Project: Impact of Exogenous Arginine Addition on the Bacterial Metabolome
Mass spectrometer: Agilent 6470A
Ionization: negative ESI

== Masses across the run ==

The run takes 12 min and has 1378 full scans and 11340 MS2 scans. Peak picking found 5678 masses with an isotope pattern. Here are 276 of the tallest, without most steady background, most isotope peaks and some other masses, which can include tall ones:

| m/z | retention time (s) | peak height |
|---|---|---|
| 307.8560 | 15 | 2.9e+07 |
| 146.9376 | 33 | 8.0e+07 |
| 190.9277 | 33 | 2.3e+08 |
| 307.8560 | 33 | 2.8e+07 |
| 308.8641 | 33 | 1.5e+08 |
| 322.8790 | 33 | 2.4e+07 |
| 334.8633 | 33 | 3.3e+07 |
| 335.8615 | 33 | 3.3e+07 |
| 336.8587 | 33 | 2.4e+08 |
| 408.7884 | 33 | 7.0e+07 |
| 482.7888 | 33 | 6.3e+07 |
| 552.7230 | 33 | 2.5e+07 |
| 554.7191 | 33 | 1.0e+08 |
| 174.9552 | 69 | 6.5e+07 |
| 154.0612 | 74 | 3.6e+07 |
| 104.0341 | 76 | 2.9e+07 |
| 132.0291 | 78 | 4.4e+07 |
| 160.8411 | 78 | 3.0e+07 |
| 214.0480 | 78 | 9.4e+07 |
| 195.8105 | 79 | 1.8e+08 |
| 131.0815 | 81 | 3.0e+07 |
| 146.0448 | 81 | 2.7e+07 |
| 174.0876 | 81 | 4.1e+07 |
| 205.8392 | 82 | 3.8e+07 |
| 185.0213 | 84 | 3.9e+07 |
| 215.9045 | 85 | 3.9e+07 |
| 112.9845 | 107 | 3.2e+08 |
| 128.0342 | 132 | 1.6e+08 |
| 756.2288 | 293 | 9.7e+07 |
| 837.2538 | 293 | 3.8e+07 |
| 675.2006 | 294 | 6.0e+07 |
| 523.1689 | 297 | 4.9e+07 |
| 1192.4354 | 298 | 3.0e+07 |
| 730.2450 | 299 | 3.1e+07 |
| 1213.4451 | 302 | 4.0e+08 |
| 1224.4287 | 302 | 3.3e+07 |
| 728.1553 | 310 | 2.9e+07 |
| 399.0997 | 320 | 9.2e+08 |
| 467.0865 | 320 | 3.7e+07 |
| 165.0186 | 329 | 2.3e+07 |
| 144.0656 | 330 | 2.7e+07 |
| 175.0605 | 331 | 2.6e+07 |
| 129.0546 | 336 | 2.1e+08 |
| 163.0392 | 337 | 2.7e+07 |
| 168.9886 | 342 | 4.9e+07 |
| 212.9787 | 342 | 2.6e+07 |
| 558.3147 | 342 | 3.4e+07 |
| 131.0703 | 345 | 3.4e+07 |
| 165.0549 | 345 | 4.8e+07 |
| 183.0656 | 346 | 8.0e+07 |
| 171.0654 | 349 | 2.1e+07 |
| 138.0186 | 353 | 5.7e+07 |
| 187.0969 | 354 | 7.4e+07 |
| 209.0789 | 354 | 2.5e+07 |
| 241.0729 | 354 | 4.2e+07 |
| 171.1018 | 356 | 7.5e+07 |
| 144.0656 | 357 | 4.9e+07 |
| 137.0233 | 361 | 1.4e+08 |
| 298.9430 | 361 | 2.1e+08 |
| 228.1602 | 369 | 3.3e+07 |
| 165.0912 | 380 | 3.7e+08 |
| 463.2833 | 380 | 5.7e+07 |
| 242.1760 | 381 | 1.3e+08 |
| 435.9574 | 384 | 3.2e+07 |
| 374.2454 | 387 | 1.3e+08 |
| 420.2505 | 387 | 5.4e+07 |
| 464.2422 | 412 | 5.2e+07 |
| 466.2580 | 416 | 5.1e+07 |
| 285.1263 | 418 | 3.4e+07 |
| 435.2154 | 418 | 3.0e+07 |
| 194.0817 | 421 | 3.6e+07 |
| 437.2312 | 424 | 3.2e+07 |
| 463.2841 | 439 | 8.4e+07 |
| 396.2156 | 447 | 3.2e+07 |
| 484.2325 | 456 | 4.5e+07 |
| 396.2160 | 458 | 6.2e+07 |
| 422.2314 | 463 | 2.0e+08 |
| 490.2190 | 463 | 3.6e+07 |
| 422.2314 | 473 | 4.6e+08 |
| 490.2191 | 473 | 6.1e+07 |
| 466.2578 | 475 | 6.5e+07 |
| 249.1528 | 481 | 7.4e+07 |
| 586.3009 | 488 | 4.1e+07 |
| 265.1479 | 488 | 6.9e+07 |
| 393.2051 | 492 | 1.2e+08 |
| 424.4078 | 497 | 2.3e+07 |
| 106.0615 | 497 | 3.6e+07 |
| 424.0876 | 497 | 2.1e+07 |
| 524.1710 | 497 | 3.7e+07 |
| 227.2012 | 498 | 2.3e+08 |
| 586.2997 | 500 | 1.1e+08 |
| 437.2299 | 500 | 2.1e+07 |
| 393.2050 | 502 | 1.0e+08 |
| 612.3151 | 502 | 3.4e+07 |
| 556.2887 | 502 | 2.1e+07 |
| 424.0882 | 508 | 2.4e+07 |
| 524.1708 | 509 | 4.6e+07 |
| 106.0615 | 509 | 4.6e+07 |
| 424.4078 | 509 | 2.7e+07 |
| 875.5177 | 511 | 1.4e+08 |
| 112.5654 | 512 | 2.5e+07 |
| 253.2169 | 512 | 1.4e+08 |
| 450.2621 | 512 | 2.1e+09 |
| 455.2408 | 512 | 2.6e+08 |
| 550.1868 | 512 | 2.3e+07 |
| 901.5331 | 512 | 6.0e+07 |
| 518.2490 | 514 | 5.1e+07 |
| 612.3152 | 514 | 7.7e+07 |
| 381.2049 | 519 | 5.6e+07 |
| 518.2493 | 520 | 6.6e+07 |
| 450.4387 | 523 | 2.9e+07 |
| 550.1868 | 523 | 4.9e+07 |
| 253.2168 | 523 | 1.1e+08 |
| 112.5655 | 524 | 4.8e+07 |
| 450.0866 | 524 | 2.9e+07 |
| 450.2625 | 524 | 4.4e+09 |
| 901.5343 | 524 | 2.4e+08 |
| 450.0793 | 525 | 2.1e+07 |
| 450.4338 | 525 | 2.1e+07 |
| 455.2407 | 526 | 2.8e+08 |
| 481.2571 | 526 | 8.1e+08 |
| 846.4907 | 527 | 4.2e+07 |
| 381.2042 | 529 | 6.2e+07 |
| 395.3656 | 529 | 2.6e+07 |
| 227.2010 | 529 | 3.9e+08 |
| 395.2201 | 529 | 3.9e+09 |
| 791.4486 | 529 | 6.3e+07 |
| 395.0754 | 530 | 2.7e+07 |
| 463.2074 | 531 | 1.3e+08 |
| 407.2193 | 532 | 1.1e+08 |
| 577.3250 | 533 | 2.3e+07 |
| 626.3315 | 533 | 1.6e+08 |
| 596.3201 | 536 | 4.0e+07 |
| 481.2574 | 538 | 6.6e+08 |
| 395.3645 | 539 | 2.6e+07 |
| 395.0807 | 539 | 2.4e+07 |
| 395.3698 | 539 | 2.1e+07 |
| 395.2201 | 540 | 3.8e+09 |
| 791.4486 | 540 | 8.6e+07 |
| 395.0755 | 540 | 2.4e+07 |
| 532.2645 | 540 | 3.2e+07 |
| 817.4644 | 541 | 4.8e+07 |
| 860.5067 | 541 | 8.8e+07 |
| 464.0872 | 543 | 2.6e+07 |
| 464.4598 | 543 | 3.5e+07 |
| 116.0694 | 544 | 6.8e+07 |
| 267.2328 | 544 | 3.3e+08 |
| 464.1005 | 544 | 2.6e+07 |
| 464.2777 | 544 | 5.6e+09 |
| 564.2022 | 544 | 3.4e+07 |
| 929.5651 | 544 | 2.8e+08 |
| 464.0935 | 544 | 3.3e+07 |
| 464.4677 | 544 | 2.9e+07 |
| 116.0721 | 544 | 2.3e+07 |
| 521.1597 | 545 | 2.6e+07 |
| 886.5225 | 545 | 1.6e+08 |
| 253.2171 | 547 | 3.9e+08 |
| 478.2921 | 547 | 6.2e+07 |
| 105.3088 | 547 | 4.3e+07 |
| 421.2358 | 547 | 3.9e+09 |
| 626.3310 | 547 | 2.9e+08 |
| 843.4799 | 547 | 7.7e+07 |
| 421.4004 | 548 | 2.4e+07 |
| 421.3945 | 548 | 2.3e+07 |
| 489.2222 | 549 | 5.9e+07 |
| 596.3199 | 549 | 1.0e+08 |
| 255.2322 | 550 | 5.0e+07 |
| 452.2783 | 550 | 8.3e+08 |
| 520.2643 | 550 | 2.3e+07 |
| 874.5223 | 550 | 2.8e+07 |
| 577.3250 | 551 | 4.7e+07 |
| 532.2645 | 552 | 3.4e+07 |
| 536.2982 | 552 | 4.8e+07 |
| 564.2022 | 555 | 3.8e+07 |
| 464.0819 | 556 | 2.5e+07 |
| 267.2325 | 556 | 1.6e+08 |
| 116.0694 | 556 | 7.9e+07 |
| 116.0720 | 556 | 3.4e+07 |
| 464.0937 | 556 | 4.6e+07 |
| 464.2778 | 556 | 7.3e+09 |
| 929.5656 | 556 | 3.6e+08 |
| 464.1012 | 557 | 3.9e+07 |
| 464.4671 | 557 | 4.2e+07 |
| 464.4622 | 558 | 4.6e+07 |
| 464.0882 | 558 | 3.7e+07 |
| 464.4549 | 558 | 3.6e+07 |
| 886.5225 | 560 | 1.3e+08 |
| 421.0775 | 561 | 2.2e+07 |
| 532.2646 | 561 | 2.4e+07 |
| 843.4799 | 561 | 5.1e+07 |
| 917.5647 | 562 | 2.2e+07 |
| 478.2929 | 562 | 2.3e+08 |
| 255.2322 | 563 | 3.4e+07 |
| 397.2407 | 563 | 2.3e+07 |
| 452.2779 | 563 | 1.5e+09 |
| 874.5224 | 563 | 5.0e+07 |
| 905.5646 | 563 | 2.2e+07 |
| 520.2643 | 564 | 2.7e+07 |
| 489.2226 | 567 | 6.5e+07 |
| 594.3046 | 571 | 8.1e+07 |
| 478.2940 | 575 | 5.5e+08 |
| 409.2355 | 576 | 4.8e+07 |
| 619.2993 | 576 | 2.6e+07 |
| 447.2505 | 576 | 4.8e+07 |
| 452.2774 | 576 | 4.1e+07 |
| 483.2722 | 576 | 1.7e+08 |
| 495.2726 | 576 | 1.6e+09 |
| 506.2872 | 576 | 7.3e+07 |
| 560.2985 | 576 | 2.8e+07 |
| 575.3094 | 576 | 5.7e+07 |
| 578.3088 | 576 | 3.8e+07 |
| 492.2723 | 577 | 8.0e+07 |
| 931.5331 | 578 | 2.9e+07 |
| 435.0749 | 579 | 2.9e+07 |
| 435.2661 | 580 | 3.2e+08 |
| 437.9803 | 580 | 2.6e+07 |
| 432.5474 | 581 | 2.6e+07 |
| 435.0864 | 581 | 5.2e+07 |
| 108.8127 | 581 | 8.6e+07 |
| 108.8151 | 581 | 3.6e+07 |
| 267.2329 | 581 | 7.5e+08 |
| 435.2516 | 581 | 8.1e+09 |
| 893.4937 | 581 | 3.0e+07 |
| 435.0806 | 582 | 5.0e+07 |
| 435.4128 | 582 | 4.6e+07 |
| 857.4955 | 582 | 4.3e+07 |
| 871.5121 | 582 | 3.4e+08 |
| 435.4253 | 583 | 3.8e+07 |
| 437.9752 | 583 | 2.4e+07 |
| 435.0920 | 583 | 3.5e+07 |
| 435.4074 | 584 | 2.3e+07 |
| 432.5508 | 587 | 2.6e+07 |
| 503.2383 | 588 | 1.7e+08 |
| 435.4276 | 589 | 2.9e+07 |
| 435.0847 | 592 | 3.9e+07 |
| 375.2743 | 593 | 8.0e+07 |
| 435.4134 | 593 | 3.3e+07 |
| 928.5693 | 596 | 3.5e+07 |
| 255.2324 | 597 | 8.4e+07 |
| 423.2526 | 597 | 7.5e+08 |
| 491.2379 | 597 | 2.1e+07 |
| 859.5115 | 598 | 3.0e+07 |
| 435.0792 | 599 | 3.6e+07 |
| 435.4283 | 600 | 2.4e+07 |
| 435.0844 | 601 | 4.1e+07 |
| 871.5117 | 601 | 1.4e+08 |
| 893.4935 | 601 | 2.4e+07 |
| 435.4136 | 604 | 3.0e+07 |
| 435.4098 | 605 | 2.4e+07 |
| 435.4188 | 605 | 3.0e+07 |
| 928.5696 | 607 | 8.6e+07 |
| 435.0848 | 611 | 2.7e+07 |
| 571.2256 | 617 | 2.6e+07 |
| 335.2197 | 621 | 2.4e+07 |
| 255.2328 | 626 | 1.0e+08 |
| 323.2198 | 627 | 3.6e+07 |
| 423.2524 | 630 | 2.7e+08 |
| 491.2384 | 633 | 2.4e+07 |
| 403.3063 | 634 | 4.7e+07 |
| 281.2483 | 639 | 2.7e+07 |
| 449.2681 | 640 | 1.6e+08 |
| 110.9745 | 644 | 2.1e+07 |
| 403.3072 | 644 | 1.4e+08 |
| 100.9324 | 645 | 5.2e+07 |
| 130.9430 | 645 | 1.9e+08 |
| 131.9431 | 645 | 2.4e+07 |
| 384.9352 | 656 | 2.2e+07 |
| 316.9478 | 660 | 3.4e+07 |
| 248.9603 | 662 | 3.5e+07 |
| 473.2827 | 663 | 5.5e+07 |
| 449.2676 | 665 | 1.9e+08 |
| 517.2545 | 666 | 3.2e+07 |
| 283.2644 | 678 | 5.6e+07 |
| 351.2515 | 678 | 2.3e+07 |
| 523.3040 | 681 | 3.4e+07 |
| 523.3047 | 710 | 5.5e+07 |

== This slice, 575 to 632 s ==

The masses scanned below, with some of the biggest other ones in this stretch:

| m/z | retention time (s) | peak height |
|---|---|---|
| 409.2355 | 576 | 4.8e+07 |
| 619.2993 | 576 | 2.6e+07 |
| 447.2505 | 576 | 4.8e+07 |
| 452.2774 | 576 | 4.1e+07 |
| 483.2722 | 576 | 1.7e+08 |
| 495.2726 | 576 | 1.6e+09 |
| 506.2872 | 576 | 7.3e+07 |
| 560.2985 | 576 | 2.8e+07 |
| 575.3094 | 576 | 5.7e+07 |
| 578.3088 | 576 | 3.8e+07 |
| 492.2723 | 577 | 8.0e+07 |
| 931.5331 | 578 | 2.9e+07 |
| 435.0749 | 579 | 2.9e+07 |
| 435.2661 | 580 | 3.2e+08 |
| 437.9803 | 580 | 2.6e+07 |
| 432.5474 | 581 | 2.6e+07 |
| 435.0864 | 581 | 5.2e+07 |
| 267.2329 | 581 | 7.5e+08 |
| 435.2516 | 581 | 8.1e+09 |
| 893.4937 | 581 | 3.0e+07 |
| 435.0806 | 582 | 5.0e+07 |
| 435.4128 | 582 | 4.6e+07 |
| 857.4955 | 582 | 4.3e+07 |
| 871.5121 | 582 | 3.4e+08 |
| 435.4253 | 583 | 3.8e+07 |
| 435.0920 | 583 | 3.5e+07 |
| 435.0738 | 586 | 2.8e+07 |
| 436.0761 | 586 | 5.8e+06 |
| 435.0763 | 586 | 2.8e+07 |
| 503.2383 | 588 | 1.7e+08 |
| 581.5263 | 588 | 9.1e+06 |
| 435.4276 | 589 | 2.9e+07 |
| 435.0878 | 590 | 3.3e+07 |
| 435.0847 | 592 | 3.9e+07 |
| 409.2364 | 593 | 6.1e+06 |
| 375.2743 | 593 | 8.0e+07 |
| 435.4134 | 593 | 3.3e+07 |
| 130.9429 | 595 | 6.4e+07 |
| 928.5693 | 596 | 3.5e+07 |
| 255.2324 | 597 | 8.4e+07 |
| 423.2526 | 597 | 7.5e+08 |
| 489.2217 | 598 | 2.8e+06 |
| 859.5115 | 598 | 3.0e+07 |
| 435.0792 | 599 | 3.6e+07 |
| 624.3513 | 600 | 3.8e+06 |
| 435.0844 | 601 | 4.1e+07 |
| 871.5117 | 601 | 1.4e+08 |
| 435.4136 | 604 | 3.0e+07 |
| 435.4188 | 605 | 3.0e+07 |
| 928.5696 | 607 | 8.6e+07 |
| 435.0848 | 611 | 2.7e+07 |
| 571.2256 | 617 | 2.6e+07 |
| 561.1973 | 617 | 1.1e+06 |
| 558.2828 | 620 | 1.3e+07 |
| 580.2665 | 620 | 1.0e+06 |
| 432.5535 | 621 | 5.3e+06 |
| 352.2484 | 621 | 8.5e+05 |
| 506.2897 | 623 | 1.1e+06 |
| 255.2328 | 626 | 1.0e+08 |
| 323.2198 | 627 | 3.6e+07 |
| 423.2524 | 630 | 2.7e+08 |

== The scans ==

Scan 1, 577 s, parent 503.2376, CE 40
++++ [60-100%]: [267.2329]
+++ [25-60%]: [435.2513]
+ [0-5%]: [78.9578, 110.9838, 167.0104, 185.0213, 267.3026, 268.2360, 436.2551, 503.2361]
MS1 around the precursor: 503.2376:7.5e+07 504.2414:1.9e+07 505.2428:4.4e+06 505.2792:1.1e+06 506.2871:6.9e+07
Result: Likely the lipid LPA 18:1 (C21H41O7P, [M-H+HCOONa]-). Another ion of the same compound would help confirm this. Confidence 0.88.
Peaks:
267.2329 = C17H31O2-
435.2513 = C21H40O7P- (loss of CHNaO2)
503.2361 = C22H41NaO9P- precursor

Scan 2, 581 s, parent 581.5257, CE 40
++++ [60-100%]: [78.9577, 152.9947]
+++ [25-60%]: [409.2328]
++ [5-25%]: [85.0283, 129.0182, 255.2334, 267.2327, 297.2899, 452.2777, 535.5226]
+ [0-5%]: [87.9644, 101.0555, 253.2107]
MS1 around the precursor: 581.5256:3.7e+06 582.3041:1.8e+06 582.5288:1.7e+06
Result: Tentative composition C35H69N2O4-. This scan alone may not settle the call.

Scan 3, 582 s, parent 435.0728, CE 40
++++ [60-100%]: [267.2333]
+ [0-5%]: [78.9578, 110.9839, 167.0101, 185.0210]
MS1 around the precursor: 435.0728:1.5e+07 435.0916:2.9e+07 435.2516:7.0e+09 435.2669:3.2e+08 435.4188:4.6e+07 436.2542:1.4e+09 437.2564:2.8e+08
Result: Reads as multiply charged ion. Another ion of the same compound would help confirm this. Confidence 0.90. The spectrum may be mixed.

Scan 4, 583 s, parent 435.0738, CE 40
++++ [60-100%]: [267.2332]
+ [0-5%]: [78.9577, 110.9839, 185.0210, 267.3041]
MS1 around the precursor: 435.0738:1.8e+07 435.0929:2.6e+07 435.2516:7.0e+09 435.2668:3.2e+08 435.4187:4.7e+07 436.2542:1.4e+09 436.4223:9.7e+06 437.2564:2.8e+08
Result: Reads as multiply charged ion. Another ion of the same compound would help confirm this. Confidence 0.90. The spectrum may be mixed.

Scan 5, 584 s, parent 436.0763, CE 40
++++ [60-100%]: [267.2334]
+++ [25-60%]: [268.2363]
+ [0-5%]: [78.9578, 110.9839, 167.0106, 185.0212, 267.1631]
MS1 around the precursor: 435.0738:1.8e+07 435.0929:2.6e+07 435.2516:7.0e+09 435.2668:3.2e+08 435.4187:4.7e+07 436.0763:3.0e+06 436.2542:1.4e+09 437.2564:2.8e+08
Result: Reads as multiply charged ion. Another ion of the same compound would help confirm this. Confidence 0.90. The spectrum may be mixed.

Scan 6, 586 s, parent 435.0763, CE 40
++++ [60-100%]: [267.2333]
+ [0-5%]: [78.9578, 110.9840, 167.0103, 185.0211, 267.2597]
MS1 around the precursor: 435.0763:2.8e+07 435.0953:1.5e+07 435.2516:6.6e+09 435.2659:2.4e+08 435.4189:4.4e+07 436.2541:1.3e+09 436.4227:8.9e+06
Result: Reads as multiply charged ion. Another ion of the same compound would help confirm this. Confidence 0.90. The spectrum may be mixed.

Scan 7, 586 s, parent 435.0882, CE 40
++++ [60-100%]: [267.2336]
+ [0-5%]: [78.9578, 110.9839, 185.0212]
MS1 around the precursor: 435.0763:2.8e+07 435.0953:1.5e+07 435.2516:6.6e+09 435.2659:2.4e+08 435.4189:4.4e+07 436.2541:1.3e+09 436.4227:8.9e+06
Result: Reads as multiply charged ion. Another ion of the same compound would help confirm this. Confidence 0.90.

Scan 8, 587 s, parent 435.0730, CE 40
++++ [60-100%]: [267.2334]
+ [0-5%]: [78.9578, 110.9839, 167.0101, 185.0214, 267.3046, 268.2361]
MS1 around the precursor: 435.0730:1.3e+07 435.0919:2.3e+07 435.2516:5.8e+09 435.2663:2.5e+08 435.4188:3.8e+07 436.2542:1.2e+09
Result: Reads as multiply charged ion. Another ion of the same compound would help confirm this. Confidence 0.90. The spectrum may be mixed.

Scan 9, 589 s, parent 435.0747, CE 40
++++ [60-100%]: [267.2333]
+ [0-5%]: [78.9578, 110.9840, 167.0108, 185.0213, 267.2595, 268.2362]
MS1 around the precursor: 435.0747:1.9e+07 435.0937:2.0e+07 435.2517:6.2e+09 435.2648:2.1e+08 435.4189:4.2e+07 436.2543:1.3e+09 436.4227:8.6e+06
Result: Reads as multiply charged ion. Another ion of the same compound would help confirm this. Confidence 0.90. The spectrum may be mixed.

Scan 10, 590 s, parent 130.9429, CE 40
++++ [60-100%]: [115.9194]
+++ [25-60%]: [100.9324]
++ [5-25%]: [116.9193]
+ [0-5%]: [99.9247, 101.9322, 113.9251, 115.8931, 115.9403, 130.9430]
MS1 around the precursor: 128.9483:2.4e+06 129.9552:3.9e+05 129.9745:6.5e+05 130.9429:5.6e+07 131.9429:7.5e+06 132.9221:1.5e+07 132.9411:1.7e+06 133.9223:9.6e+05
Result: Reads as inorganic or metal-containing ion. Confidence 0.80.

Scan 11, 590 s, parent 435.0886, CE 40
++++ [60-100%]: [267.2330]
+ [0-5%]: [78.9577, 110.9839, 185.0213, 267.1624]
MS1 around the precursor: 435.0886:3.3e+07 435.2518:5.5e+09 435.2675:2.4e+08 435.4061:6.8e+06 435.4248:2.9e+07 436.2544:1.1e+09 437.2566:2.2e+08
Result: Reads as multiply charged ion. Another ion of the same compound would help confirm this. Confidence 0.90. The spectrum may be mixed.

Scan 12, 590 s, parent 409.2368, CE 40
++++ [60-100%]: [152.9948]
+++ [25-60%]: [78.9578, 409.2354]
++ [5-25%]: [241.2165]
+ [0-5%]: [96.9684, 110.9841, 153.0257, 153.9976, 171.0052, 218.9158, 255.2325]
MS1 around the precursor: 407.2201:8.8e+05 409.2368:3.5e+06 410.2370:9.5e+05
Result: Likely the lipid LPA 16:0 (C19H39O7P, [M-H]-). Confidence 0.84.
Peaks:
78.9578 = O3P-
96.9684 = H2O4P-
152.9948 = C3H6O5P-
241.2165 = C15H29O2-
409.2354 = C19H38O7P- precursor

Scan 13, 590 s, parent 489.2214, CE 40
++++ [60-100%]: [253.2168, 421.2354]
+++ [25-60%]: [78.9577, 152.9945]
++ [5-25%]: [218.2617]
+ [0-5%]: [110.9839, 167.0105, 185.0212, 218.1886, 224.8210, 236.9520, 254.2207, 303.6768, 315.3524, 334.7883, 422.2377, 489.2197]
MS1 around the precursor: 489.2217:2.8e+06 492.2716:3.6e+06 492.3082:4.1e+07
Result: Ion C21H39NaO9P-, likely [M-H+HCOONa]- of C20H39O7P; structure open. Confidence 0.85. Likely class: Glycerophospholipids. Another ion of the same compound would help confirm this.
Peaks:
78.9577 = O3P-
253.2168 = C16H29O2-
421.2354 = C20H38O7P- (loss of CHNaO2)
489.2197 = C21H39NaO9P- precursor

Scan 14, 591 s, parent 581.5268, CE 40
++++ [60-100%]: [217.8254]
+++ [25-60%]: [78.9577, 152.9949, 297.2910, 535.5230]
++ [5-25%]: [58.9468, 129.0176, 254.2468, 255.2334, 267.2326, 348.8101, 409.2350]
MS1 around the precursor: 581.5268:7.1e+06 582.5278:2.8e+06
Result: Tentative composition C35H69N2O4-. This scan alone may not settle the call.

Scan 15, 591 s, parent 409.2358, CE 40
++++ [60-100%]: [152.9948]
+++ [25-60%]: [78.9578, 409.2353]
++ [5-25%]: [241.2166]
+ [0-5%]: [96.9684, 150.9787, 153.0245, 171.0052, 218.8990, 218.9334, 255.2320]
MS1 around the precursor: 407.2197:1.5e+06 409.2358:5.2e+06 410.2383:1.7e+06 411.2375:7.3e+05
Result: Likely the lipid LPA 16:0 (C19H39O7P, [M-H]-). Confidence 0.84.
Peaks:
78.9578 = O3P-
96.9684 = H2O4P-
152.9948 = C3H6O5P-
241.2166 = C15H29O2-
409.2353 = C19H38O7P- precursor

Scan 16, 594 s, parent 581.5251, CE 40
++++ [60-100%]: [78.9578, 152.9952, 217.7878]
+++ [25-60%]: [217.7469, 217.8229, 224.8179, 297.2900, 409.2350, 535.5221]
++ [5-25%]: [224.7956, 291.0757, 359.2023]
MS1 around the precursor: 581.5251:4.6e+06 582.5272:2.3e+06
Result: Tentative composition C35H69N2O4-. Much of the strong signal is not assigned to this ion.

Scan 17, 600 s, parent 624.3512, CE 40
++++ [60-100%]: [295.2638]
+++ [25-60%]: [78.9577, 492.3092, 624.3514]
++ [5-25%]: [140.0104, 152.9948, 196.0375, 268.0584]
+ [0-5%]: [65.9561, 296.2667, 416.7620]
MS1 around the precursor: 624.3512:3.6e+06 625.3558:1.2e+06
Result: Candidate ion formulas, none certain: C29H55NO11P-, score 0.82. Top candidate: [M-H]- of C29H56NO11P. Assuming C29H55NO11P-: assigned ions: 492.3092 C24H47NO7P-, 295.2638 C19H35O2-, 196.0375 C5H11NO5P-, 152.9948 C3H6O5P-, 140.0104 C2H7NO4P-, 78.9577 O3P-. Losses from the precursor: C5H8O4 to 492.3092.

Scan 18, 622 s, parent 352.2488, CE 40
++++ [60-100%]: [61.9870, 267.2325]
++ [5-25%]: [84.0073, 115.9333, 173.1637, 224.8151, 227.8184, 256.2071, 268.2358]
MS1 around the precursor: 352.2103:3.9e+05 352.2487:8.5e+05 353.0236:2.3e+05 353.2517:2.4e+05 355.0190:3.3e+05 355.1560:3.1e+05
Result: Tentative composition C20H34NO4-. Confidence 0.65.
Peaks:
256.2071 = C18H26N-
267.2325 = C17H31O2- (loss of C3H3NO2)

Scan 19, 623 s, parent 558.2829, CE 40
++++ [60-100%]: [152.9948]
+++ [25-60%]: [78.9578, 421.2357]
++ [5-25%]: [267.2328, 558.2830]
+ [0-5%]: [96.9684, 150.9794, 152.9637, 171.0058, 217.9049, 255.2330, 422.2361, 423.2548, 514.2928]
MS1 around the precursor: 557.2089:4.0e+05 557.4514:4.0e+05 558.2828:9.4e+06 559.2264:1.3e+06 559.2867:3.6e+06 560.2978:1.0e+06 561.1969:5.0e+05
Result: Tentatively the lipid LPS 21:4 (C27H46NO9P, [M-H]-). Confidence 0.79.
Peaks:
78.9578 = O3P-
96.9684 = H2O4P-
152.9948 = C3H6O5P-
267.2328 = C17H31O2-
558.2830 = C27H45NO9P- precursor

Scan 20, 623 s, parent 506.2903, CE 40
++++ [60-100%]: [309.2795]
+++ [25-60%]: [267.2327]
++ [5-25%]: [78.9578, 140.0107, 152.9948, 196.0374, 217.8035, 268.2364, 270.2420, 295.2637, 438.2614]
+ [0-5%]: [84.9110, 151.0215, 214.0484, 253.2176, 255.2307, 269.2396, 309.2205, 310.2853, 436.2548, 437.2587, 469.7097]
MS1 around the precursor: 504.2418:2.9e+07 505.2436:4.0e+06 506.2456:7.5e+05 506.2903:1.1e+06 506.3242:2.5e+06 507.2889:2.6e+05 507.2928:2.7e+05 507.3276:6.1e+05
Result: Ion C24H45NO8P-, likely [M-H]- of C24H46NO8P; structure open. Confidence 0.78. Likely class: Glycerophospholipids. This scan alone may not settle the call. The spectrum may be mixed.
Structure candidates for C24H46NO8P [M-H]-, most likely first:
0.09 CCCCCCCC=CCCCCCCCC(=O)OCC(O)COP(=O)(O)OCCNC(C)=O
0.03 CCCCCCCC=CCCCCCCCC(=O)NCCOP(=O)(O)OCC(O)COC(C)=O
0.88 other
Peaks:
78.9578 = O3P-
140.0107 = C2H7NO4P-
152.9948 = C3H6O5P-
196.0374 = C5H11NO5P-
267.2327 = C17H31O2-
270.2420 = C16H32NO2-
295.2637 = C19H35O2-
309.2795 = C20H37O2-
438.2614 = C20H41NO7P- (loss of C4H4O)

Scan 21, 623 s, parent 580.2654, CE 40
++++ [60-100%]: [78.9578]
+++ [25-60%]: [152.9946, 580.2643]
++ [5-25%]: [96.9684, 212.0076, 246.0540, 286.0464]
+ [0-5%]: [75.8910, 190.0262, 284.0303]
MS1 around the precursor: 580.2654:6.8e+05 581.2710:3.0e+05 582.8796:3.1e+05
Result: Appears at about the same time as scan 19, and together they fit one molecule, C27H46NO9P, as [M-H]- there and [M+Na-2H]- here. Tentatively the lipid LPS 21:4 (C27H46NO9P, [M+Na-2H]-). Another ion of the same compound would help confirm this. Confidence 0.74.
Peaks:
78.9578 = O3P-
96.9684 = H2O4P-
212.0076 = C6H8NNaO4P-
580.2643 = C27H44NNaO9P- precursor

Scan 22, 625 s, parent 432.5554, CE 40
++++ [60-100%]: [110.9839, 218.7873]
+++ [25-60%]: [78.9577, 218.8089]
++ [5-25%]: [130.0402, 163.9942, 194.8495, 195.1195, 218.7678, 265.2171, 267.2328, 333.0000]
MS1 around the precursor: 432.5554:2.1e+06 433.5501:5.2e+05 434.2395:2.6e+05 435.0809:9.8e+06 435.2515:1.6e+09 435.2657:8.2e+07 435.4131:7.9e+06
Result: Reads as inorganic or metal-containing ion. Confidence 0.65.

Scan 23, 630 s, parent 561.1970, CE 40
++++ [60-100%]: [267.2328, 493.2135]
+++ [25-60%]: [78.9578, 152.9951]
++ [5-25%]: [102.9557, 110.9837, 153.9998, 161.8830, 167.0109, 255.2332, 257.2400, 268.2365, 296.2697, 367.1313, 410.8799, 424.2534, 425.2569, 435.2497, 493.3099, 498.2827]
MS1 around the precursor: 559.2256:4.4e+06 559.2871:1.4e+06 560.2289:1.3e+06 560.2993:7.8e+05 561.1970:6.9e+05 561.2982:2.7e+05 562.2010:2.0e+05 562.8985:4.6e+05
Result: Candidate ion formulas, none certain: C23H38N4O6PS2-, score 0.34.

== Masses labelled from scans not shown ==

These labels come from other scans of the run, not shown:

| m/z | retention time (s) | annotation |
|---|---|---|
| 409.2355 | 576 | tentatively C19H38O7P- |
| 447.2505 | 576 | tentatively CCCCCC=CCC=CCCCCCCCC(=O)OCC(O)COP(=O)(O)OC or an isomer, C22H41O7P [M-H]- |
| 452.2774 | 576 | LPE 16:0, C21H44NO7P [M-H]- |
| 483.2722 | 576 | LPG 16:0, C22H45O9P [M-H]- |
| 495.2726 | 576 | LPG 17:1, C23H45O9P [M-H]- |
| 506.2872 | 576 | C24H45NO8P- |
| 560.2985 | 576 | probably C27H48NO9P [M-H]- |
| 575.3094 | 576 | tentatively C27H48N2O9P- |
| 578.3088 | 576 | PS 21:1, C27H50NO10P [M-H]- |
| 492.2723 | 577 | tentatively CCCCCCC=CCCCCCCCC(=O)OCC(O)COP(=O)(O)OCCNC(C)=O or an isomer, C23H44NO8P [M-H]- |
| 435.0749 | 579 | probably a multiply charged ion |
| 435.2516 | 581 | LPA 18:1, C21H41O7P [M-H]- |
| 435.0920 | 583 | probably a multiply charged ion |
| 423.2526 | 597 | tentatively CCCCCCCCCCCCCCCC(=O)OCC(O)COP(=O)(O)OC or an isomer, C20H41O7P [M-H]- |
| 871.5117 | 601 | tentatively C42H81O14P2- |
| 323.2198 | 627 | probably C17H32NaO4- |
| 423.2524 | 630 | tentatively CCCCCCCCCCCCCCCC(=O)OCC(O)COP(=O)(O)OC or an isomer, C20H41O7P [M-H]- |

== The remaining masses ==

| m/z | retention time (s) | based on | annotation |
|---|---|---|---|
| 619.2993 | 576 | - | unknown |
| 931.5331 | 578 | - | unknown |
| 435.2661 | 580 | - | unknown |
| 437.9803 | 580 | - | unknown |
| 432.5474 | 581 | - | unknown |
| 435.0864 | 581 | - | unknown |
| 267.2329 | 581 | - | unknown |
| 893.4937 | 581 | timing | probably [2M+Na-2H]- of the molecule that gives 435.2516 (LPA 18:1) |
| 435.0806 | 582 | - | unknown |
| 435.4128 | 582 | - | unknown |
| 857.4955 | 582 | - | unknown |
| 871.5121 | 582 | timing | probably [2M-H]- of the molecule that gives 435.2516 (LPA 18:1) |
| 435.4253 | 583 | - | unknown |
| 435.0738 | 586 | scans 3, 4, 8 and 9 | probably a multiply charged ion |
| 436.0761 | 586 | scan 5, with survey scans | probably an isotope peak of 435.0738 |
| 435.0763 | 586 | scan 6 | probably a multiply charged ion |
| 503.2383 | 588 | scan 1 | likely LPA 18:1, C21H41O7P [M-H+HCOONa]- |
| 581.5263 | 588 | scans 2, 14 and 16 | tentatively C35H69N2O4- |
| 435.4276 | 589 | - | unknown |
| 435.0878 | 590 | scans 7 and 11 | probably a multiply charged ion |
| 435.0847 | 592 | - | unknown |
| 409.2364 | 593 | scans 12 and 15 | likely LPA 16:0, C19H39O7P [M-H]- |
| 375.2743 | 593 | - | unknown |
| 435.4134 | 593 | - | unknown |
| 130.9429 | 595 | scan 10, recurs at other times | probably an inorganic or metal-containing ion (perhaps background, or a peak's tail) |
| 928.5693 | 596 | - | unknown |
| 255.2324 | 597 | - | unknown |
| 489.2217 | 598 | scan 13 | probably C20H39O7P [M-H+HCOONa]- |
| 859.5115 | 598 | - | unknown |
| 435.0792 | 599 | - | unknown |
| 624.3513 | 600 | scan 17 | unknown |
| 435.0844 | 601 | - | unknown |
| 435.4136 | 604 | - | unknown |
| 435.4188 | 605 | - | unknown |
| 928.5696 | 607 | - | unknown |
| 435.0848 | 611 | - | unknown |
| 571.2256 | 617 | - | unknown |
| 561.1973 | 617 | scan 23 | unknown |
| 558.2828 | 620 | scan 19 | tentatively LPS 21:4, C27H46NO9P [M-H]- |
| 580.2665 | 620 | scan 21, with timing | probably [M+Na-2H]- of the molecule that gives 558.2828 (tentatively LPS 21:4) |
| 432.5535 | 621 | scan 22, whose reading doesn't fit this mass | unknown |
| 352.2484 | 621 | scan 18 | tentatively C20H34NO4- |
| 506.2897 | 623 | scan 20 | probably C24H46NO8P [M-H]- (the spectrum may be mixed) |
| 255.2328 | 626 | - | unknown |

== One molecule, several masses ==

- At 581 s, 3 masses probably come from one molecule, LPA 18:1 (C21H41O7P): 435.2516 [M-H]-, 871.5121 [2M-H]- and 893.4937 [2M+Na-2H]-.
- At 620 s, 2 masses probably come from one molecule, tentatively LPS 21:4 (C27H46NO9P): 558.2828 [M-H]- and 580.2665 [M+Na-2H]-.